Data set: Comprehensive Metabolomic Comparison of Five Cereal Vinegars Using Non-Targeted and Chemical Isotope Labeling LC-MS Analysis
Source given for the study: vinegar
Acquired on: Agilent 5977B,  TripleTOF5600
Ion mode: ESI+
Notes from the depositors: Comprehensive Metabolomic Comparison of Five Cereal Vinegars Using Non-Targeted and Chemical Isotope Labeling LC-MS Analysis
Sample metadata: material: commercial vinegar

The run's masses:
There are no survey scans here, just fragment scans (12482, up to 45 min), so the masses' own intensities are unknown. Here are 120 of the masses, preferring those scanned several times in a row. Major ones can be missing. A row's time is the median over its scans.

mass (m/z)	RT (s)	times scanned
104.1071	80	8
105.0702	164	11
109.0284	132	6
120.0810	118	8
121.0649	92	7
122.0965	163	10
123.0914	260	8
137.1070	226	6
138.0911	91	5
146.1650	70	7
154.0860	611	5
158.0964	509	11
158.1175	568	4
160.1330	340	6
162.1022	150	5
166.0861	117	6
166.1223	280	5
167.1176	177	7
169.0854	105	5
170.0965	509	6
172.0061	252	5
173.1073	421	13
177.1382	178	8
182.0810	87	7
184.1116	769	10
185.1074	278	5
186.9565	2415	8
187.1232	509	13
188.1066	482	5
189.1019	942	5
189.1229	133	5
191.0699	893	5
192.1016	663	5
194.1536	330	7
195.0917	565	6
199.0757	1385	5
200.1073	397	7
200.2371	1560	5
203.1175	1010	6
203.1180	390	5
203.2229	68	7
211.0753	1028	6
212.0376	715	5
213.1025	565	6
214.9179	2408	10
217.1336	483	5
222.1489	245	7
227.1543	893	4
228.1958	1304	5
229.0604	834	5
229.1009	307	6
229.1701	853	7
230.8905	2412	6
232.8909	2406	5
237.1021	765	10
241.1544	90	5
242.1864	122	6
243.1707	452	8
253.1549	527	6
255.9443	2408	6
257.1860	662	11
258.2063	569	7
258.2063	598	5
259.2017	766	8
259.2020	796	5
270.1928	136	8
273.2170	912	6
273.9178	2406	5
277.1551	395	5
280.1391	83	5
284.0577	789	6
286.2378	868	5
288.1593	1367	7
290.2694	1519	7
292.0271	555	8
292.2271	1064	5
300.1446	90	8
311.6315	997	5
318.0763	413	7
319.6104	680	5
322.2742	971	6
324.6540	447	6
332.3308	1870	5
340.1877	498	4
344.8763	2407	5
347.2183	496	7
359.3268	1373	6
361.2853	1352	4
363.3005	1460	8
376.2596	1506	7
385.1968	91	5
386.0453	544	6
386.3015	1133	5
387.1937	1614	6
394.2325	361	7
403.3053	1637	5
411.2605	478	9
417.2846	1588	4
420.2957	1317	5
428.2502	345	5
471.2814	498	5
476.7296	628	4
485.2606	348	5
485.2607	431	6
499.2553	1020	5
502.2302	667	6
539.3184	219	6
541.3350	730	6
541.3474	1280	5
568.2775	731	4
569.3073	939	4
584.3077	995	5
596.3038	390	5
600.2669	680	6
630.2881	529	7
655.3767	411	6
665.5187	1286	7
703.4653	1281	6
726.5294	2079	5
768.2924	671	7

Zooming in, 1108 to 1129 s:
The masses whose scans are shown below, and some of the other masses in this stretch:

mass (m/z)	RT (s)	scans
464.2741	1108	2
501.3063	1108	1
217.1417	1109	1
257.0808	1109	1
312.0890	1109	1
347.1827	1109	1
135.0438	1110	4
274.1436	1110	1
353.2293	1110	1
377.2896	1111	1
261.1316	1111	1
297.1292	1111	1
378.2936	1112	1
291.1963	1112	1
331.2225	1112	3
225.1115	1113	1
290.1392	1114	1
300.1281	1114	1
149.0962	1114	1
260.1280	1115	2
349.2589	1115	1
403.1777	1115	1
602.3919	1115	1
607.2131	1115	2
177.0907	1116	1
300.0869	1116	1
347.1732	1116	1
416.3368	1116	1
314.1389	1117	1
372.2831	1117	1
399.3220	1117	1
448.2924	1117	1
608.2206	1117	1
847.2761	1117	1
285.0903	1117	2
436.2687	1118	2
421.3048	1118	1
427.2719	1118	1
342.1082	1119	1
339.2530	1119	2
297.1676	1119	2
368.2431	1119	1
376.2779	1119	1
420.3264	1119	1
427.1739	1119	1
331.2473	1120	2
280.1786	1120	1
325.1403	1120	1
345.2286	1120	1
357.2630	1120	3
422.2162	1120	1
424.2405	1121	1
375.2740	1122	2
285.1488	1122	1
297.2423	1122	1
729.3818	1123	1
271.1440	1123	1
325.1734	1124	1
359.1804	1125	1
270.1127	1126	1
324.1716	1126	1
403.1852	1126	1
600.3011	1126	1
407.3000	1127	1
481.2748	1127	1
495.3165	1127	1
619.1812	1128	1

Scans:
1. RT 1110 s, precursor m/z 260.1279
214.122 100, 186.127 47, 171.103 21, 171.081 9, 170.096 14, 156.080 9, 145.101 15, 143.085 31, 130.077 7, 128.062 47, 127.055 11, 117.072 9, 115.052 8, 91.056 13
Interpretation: C15H18NO3+; most likely C15H17NO3 as [M+H]+. No structure assigned.
Assigned peaks: m/z 127.055 C10H7+ loss of C5H11NO3 | m/z 128.062 C10H8+• | m/z 143.085 C11H11+ loss of C4H7NO3 | m/z 145.101 C11H13+ loss of C4H5NO3 | m/z 156.080 C11H10N+ loss of C4H8O3 | m/z 170.096 C12H12N+ loss of C3H6O3 | m/z 171.081 C12H11O+ loss of C3H7NO2 | m/z 214.122 C14H16NO+ loss of CH2O2

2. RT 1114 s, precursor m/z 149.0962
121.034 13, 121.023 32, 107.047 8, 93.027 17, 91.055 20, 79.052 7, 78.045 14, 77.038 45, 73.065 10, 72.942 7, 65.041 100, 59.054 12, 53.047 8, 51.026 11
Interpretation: C10H13O+; most likely C10H12O as [M+H]+. No structure assigned. Some main peaks are unassigned, so the spectrum may be mixed.

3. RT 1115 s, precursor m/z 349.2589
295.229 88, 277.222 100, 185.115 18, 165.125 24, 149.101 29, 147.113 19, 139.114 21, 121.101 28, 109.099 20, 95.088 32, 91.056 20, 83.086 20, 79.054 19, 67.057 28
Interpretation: Ion formula probably C18H37O6+.

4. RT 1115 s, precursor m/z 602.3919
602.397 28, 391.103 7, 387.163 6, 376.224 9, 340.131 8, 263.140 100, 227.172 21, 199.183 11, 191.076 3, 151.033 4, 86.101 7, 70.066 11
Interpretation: C32H52N5O6+; most likely C32H51N5O6 as [M+H]+. No structure assigned. A better scan would help confirm this.
Assigned peaks: m/z 70.066 C4H8N+ | m/z 263.140 C14H19N2O3+ | m/z 376.224 C20H30N3O4+ | m/z 602.397 precursor

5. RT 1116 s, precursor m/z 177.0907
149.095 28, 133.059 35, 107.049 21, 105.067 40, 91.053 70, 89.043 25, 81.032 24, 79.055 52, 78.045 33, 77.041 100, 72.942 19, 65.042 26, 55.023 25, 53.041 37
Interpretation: Ion formula probably C11H13O2+. This spectrum alone may not be enough to confirm it. Some main peaks are unassigned, so the spectrum may be mixed.

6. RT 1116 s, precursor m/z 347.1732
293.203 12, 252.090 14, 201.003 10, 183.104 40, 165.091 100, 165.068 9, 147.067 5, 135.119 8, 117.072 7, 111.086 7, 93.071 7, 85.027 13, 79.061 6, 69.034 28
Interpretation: Low-mass fragments fit 93.071 C7H9+, 69.034 C4H5O+.

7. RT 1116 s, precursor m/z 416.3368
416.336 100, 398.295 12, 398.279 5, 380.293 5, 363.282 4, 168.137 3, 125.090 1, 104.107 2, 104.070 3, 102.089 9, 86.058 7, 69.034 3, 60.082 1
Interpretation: Low-mass fragments fit 104.107 C5H14NO+, 104.070 C4H10NO2+, 69.034 C4H5O+, 60.082 C3H10N+. Commonly read as 104.107 (choline), though other structures fit.

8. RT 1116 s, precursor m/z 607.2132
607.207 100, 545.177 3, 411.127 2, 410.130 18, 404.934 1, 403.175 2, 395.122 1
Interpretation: Ranked ion formulas (unconfirmed): C28H35N2O13+ 0.08.

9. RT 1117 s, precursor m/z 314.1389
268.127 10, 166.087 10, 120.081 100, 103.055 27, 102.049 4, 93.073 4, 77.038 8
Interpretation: C18H20NO4+; most likely C18H19NO4 as [M+H]+. No structure assigned. Likely class: Carboxylic acids and derivatives.
Structure candidates for C18H19NO4 [M+H]+, most likely first: O=C(NC(Cc1ccccc1)C(=O)O)C(O)Cc1ccccc1 (in silico) 13% | O=C(CCc1ccc(O)cc1)NC(Cc1ccccc1)C(=O)O 6% | 2-[[2-(4-methoxyphenyl)acetyl]amino]-3-phenylpropanoic acid, COc1ccc(CC(=O)NC(Cc2ccccc2)C(=O)O)cc1 4% | other 77%
Assigned peaks: m/z 77.038 C6H5+ | m/z 103.055 C8H7+ | m/z 120.081 C8H10N+ loss of C10H10O4 | m/z 166.087 C9H12NO2+ loss of C9H8O2

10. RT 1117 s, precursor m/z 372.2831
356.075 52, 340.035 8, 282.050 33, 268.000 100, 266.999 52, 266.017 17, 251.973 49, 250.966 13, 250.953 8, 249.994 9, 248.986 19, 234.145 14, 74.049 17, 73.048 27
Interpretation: Ion formula probably C19H38N3O4+. Some main peaks are unassigned, so the spectrum may be mixed.

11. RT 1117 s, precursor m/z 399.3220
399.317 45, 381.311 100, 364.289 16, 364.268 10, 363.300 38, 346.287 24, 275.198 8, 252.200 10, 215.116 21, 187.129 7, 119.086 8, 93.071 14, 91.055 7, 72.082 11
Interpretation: Ion formula probably C22H43N2O4+.
Assigned peaks: m/z 72.082 C4H10N+ | m/z 91.055 C7H7+ | m/z 93.071 C7H9+ | m/z 119.086 C9H11+ | m/z 275.198 C13H27N2O4+ loss of C9H16 | m/z 363.300 C22H39N2O2+ loss of 2 H2O | m/z 381.311 C22H41N2O3+ loss of H2O

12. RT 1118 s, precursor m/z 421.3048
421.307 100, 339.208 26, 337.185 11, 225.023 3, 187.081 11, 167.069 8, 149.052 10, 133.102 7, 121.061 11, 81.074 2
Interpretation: Ion formula probably C22H42N2NaO4+. Another ion of the same compound would help confirm this.

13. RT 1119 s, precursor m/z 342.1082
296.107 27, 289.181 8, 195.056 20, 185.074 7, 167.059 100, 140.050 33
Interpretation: C17H16N3O5+; most likely C17H15N3O5 as [M+H]+. No structure assigned. Likely class: Carboxylic acids and derivatives.
Structure candidates for C17H15N3O5 [M+H]+, most likely first: O=C(O)CCC(NC(=O)c1nccc2c1[nH]c1ccccc12)C(=O)O (in silico) 10% | O=C(O)CCC(NC(=O)c1cc2c(cn1)[nH]c1ccccc12)C(=O)O (in silico) 9% | other 81%
Assigned peaks: m/z 140.050 C10H6N+ | m/z 167.059 C8H9NO3+• | m/z 195.056 C12H7N2O+ loss of C5H9NO4

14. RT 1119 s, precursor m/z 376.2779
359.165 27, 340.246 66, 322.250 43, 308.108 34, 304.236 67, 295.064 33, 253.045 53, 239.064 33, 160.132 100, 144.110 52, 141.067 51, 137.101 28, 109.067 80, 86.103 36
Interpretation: Ion formula probably C20H39O6+. The selected precursor is its M+1 isotope peak.

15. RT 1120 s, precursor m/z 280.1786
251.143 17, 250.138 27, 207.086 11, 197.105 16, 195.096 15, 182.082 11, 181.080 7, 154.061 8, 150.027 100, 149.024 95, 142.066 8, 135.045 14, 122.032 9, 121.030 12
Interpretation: Low-mass fragments fit 154.061 C6H8N3O2+, 142.066 C10H8N+.

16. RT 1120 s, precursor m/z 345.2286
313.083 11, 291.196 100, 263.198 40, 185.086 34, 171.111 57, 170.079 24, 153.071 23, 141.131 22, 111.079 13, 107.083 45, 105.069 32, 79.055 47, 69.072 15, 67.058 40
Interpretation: Low-mass fragments fit 79.055 C6H7+.

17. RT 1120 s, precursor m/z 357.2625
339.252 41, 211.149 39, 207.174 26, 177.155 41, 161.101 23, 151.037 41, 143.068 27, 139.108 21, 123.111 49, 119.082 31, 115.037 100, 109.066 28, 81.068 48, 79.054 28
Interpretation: Ion formula probably C20H37O5+. Another ion of the same compound would help confirm this. Some main peaks are unassigned, so the spectrum may be mixed.

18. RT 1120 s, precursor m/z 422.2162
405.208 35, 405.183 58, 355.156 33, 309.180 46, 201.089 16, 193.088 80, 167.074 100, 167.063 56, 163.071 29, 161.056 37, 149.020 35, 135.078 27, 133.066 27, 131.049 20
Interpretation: Ion formula probably C22H32NO7+.

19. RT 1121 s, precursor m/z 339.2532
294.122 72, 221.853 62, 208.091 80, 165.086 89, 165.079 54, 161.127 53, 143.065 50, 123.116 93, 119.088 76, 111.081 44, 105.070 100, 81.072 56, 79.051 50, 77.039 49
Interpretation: C20H35O4+; most likely C20H34O4 as [M+H]+. No structure assigned.

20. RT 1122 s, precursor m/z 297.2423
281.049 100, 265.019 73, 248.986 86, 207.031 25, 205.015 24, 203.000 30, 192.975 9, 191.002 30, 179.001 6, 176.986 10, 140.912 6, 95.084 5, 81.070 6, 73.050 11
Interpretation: Likely siloxane background ion.

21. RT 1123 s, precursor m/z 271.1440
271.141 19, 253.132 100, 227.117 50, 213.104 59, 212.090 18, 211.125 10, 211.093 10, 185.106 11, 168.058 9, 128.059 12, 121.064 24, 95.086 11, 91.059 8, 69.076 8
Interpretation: Ion formula probably C16H19N2O2+. This spectrum alone may not be enough to confirm it.

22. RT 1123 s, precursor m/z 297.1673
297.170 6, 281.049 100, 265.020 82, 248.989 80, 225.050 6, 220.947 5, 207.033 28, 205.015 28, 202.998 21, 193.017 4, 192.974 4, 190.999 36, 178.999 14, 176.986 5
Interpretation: Likely siloxane background ion.

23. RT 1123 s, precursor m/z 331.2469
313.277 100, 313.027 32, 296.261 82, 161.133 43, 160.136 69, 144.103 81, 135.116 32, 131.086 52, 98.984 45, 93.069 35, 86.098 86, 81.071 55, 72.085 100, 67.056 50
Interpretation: Low-mass fragments fit 161.133 C12H17+, 131.086 C10H11+, 81.071 C6H9+.

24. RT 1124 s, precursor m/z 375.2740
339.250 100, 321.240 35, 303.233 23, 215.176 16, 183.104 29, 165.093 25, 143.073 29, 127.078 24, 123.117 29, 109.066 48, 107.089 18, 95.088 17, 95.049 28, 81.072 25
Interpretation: Ion formula probably C20H39O6+.

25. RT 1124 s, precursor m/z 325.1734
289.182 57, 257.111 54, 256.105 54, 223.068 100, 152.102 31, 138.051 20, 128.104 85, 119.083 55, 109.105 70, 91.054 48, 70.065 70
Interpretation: Ion formula probably C19H22N3O2+. The selected precursor is its M+1 isotope peak.

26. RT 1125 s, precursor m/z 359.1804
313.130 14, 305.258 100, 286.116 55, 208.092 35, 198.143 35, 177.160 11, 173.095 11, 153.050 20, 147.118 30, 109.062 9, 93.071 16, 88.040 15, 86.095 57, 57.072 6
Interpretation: Low-mass fragments fit 147.118 C11H15+, 93.071 C7H9+, 88.040 C3H6NO2+.

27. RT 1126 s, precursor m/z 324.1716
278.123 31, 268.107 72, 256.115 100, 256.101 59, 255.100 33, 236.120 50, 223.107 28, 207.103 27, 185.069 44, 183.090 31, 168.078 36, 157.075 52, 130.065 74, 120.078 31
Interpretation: C19H22N3O2+; most likely C19H21N3O2 as [M+H]+. No structure assigned.
Structure candidates for C19H21N3O2 [M+H]+, most likely first: neoechinulin A, C=CC(C)(C)c1[nH]c2ccccc2c1C=C1NC(=O)C(C)NC1=O 31% | C=CC(C)(C)c1[nH]c2ccccc2c1Cc1[nH]c(=O)c(C)nc1O 12% | other 57%
Assigned peaks: m/z 120.078 C3H10N3O2+ | m/z 130.065 C9H8N+ loss of C10H14N2O2 | m/z 168.078 C7H10N3O2+ loss of C12H12 | m/z 207.103 C15H13N+• | m/z 255.100 C14H13N3O2+• | m/z 256.101 C18H12N2+• | m/z 268.107 C15H14N3O2+ loss of C4H8

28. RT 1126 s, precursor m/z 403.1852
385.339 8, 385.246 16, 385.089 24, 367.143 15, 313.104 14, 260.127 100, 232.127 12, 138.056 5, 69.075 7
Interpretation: Ranked ion formulas (unconfirmed): C21H27N2O6+ 0.22.

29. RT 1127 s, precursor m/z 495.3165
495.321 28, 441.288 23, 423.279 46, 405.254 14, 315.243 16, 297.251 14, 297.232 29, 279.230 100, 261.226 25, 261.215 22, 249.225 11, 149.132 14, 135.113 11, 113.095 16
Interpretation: Precursor loses 3 H2O to 441.288.

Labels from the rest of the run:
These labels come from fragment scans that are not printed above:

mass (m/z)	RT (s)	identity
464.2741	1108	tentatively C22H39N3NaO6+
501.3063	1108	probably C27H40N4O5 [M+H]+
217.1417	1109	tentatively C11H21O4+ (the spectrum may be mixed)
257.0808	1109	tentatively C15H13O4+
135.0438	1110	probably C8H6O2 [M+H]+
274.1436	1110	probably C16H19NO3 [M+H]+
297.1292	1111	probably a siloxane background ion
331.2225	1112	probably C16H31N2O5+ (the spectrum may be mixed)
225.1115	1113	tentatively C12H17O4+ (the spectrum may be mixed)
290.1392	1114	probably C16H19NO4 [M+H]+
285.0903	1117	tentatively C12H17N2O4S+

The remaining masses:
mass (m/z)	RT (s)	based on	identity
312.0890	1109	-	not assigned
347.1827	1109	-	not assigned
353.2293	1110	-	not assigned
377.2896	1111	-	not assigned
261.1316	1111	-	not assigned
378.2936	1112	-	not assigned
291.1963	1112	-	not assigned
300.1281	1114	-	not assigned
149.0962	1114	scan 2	probably C10H12O [M+H]+ (the spectrum may be mixed)
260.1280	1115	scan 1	probably C15H17NO3 [M+H]+
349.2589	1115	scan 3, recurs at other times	tentatively C18H37O6+ (perhaps background, or a peak's tail)
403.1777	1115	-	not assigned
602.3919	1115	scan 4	probably C32H51N5O6 [M+H]+
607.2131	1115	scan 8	not assigned
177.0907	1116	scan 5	tentatively C11H13O2+ (the spectrum may be mixed)
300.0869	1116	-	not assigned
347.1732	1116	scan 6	not assigned
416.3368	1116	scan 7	not assigned
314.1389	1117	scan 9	probably C18H19NO4 [M+H]+
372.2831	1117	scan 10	tentatively C19H38N3O4+ (the spectrum may be mixed)
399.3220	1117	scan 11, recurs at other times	tentatively C22H43N2O4+ (perhaps background, or a peak's tail)
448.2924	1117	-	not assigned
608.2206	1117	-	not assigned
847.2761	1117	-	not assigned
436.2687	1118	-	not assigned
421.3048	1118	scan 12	tentatively C22H42N2NaO4+
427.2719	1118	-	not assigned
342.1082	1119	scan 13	probably C17H15N3O5 [M+H]+
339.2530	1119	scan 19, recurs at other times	probably C20H34O4 [M+H]+ (perhaps background, or a peak's tail)
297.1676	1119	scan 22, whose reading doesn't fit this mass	not assigned
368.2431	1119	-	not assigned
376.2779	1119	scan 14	perhaps an isotope peak of C20H39O6+
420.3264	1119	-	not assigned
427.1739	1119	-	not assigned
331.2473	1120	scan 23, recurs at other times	not assigned (perhaps background, or a peak's tail)
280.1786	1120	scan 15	not assigned
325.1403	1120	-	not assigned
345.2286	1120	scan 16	not assigned
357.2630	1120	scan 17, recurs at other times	tentatively C20H37O5+ (the spectrum may be mixed) (perhaps background, or a peak's tail)
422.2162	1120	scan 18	tentatively C22H32NO7+
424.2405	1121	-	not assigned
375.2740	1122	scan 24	tentatively C20H39O6+
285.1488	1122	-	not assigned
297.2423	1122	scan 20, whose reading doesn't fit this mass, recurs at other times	not assigned (perhaps background, or a peak's tail)
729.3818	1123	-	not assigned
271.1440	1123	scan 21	tentatively C16H19N2O2+
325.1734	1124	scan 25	perhaps an isotope peak of C19H22N3O2+
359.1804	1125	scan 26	not assigned
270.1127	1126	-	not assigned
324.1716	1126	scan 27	probably C19H21N3O2 [M+H]+
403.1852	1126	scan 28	not assigned
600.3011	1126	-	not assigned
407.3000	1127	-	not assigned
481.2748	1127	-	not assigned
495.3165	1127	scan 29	not assigned
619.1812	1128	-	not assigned